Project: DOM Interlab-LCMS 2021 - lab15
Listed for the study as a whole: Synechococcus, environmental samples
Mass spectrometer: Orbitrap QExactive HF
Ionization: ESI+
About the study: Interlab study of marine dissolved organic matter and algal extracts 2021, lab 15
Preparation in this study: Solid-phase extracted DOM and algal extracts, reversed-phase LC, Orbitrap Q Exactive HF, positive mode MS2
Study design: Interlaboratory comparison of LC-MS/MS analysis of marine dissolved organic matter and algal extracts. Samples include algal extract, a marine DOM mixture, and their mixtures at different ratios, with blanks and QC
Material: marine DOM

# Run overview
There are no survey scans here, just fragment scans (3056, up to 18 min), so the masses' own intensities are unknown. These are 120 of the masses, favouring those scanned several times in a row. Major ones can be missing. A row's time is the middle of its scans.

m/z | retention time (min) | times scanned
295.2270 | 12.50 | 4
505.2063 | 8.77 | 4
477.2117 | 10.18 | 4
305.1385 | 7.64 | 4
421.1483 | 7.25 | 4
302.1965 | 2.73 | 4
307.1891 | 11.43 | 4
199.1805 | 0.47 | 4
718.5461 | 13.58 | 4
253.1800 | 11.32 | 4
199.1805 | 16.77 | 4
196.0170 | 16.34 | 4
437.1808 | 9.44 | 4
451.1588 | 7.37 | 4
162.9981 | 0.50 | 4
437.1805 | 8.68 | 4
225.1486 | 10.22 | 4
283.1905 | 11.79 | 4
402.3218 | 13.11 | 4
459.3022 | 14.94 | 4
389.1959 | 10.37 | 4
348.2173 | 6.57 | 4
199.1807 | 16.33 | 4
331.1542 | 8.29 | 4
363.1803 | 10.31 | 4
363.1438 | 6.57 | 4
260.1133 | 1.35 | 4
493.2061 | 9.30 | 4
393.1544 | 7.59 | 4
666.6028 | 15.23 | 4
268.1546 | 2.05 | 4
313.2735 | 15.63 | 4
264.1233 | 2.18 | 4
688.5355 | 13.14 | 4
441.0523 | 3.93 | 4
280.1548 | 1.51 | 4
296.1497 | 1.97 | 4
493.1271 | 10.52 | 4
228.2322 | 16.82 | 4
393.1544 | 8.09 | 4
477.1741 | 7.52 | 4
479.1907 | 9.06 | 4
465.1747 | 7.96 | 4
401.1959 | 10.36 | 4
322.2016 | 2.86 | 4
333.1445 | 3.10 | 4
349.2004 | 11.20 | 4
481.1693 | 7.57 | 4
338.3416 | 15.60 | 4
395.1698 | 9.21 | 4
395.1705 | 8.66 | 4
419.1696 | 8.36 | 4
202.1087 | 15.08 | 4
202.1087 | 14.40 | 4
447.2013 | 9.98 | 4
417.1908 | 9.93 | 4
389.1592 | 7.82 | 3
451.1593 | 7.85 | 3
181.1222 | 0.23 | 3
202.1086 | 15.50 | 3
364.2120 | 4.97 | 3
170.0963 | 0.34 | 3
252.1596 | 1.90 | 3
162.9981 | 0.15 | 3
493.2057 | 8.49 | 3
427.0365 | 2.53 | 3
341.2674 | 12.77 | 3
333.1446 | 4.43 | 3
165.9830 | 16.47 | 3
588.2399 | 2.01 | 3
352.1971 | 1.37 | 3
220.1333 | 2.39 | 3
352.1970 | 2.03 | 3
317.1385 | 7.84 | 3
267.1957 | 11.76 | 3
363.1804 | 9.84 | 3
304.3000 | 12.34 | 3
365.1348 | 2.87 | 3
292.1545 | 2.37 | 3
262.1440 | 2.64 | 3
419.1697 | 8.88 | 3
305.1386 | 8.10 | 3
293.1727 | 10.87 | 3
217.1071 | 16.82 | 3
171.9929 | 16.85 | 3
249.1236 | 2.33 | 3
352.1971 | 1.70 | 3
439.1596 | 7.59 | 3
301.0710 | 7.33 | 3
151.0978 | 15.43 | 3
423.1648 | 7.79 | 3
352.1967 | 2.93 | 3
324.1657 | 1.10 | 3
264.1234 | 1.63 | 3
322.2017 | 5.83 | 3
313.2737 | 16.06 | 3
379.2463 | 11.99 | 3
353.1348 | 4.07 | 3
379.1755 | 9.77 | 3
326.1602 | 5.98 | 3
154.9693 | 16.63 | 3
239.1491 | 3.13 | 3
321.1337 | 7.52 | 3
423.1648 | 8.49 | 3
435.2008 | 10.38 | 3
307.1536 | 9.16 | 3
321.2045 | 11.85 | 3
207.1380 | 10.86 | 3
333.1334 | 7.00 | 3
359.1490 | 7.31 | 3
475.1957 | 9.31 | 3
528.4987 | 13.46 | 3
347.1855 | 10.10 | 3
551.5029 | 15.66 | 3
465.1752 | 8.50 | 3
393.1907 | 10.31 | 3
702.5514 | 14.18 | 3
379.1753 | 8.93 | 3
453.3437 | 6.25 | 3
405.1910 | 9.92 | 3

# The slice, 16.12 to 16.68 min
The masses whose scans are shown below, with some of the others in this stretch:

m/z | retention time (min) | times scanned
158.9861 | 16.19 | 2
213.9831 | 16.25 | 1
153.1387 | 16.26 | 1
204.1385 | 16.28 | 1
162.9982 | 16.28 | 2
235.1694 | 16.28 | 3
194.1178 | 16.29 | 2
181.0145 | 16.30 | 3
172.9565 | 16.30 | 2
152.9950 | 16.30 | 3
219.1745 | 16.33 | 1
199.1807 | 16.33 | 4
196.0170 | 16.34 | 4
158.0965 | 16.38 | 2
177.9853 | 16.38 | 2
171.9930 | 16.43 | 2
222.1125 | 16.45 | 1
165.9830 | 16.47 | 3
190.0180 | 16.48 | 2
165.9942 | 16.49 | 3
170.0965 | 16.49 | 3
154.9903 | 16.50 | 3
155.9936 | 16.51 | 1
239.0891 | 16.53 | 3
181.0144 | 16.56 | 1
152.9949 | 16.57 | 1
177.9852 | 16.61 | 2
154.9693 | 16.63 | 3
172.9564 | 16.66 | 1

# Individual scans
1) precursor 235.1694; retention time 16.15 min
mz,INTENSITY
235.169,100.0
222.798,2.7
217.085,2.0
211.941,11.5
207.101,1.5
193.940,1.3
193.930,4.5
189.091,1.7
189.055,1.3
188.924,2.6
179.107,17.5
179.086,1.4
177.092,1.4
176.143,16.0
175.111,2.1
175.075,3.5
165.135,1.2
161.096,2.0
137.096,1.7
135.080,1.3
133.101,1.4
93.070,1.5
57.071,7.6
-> [M+H]+ of C15H22O2; best candidate, uncertain: Petasol, C=C(C)C1CC2(C)C(=CC1=O)CCC(O)C2C.

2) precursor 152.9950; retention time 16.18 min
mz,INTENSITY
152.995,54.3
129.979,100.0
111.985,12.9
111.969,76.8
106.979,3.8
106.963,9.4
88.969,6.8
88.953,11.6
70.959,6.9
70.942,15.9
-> Reads as inorganic or metal-containing ion.

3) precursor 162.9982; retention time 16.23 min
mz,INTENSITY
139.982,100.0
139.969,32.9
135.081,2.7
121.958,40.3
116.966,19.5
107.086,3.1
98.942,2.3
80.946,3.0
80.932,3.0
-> Reads as inorganic or metal-containing ion. A better scan would help confirm this.

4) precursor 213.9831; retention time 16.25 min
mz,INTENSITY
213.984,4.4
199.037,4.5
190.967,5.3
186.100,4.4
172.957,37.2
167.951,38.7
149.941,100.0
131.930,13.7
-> Reads as inorganic or metal-containing ion.

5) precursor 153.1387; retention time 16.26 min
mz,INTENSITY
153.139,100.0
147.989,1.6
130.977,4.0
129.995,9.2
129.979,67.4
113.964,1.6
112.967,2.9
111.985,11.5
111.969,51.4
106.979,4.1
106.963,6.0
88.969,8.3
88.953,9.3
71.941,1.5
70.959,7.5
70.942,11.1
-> Reads as inorganic or metal-containing ion.

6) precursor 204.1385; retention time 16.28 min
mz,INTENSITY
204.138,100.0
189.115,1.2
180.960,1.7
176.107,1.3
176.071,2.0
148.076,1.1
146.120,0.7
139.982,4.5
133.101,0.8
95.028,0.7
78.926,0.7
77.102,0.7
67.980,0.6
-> Losses from the precursor: C2H4 to 176.107, C4H8 to 148.076. By mass alone: 133.101 C10H13+. Formula: undetermined. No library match.

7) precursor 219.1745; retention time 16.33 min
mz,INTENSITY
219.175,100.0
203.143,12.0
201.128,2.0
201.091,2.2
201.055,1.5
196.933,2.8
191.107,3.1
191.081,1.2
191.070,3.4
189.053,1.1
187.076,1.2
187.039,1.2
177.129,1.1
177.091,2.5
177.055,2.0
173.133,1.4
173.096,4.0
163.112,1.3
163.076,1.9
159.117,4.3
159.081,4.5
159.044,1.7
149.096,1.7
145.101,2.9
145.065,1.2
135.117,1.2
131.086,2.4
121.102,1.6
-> Composition C15H23O+; not identified further.

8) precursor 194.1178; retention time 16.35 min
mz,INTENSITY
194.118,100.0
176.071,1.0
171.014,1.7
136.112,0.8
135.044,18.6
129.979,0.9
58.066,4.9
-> Tentatively (4-carboxyphenyl)methyl-trimethylazanium, C[N+](C)(C)Cc1ccc(C(=O)O)cc1 or a related isomer (C11H16NO2, [M]+).
Peak assignments: m/z 58.066 C3H8N+ (C8H8O2 lost); m/z 135.044 C8H7O2+ (C3H9N lost); m/z 136.112 C9H14N+ (C2H2O2 lost); m/z 194.118 precursor
Structure candidates for C11H16NO2 [M]+, most likely first: (4-carboxyphenyl)methyl-trimethylazanium, C[N+](C)(C)Cc1ccc(C(=O)O)cc1, p=37%; (3-carboxyphenyl)methyl-trimethylazanium, C[N+](C)(C)Cc1cccc(C(=O)O)c1, p=6%; not listed, p=57%

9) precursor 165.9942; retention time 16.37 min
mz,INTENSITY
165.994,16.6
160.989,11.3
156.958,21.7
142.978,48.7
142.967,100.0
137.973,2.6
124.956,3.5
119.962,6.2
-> Reads as inorganic or metal-containing ion.

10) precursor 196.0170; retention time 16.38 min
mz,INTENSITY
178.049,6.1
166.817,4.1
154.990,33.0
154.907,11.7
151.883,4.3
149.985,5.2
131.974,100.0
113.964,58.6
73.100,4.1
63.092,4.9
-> Reads as inorganic or metal-containing ion.

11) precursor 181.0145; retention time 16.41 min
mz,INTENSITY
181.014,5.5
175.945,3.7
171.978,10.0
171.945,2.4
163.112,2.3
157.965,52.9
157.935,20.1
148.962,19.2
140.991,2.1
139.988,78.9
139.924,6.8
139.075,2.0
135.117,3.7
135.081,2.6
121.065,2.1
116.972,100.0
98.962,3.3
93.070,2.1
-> Reads as inorganic or metal-containing ion.

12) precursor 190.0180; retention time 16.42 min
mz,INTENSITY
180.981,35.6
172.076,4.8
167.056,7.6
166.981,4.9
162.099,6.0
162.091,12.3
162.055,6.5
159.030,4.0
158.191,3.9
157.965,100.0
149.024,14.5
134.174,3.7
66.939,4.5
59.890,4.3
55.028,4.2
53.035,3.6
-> Reads as inorganic or metal-containing ion.

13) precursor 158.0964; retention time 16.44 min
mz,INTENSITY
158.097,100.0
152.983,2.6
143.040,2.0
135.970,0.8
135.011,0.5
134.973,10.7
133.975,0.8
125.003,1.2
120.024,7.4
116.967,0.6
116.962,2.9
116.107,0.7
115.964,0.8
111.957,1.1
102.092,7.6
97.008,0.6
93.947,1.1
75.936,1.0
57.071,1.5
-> By mass alone: 57.071 C4H9+. Formula: undetermined. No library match.

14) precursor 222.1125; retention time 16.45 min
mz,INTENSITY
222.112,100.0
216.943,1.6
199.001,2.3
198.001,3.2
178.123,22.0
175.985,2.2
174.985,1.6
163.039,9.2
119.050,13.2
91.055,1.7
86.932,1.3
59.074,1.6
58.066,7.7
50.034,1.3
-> Composition C12H16NO3+; not identified further.
Peak assignments: m/z 58.066 C3H8N+ (C9H8O3 lost); m/z 91.055 C7H7+ (C5H9NO3 lost); m/z 119.050 C8H7O+ (C4H9NO2 lost); m/z 163.039 C9H7O3+ (C3H9N lost); m/z 178.123 C11H16NO+ (CO2 lost); m/z 222.112 precursor
Structure candidates for C12H16NO3 [M]+, most likely first: C[N+](C)(C)CC(=O)c1ccc(C(=O)O)cc1 (in silico), p=9%; C[N+](C)(C)C(C(=O)O)C(=O)c1ccccc1 (in silico), p=7%; not listed, p=84%

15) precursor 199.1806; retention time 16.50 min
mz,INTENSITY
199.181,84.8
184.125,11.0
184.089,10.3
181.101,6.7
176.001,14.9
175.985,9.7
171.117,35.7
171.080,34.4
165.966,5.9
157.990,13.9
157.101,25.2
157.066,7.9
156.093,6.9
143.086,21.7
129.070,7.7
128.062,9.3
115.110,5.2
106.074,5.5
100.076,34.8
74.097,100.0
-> C11H23N2O+; most likely C11H22N2O as [M+H]+. No structure assigned.

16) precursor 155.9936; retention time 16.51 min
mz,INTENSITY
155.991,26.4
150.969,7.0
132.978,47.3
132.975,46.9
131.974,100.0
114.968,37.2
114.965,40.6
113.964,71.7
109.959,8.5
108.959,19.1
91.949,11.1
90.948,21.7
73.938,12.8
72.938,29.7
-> Reads as inorganic or metal-containing ion.

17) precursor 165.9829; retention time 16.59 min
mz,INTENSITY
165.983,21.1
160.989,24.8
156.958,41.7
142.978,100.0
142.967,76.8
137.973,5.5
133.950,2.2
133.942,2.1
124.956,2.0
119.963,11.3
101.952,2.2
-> Reads as inorganic or metal-containing ion.

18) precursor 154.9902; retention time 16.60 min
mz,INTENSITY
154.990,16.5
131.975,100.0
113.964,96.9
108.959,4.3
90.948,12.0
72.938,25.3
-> Reads as inorganic or metal-containing ion.

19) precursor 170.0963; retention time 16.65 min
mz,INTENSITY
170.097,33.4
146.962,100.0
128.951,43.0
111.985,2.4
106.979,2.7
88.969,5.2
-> Ion formula probably C12H12N+. Some main peaks are unassigned, so the spectrum may be mixed.

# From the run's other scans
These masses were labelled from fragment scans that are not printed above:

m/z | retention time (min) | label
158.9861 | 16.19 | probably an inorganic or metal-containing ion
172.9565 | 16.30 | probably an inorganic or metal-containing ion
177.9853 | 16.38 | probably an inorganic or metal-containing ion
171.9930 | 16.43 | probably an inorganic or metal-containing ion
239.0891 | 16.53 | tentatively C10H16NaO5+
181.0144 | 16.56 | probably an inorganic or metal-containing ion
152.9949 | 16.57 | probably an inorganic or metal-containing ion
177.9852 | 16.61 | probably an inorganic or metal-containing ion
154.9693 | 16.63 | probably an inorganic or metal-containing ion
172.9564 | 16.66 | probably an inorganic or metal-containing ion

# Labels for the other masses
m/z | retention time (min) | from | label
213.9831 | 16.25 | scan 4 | probably an inorganic or metal-containing ion
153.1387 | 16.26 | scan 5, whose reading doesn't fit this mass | unassigned
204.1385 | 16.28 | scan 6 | unassigned
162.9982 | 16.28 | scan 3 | probably an inorganic or metal-containing ion
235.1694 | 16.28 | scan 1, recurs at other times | tentatively Petasol, C15H22O2 [M+H]+ (perhaps background, or a peak's tail)
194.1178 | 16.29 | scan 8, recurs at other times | tentatively (4-carboxyphenyl)methyl-trimethylazanium or an isomer, C11H16NO2 [M]+, usually a lab contaminant (perhaps background, or a peak's tail)
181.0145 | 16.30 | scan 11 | probably an inorganic or metal-containing ion
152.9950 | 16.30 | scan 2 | probably an inorganic or metal-containing ion
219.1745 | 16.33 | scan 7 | probably C15H23O+
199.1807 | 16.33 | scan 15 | probably C11H22N2O [M+H]+
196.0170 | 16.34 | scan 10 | probably an inorganic or metal-containing ion
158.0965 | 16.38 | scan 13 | unassigned
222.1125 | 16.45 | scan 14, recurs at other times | C12H16NO3+ (perhaps background, or a peak's tail)
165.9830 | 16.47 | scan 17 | probably an inorganic or metal-containing ion
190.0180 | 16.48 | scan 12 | probably an inorganic or metal-containing ion
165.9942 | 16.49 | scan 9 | probably an inorganic or metal-containing ion
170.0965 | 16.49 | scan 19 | tentatively C12H12N+ (the spectrum may be mixed)
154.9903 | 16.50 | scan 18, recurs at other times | probably an inorganic or metal-containing ion (perhaps background, or a peak's tail)
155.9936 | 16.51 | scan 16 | probably an inorganic or metal-containing ion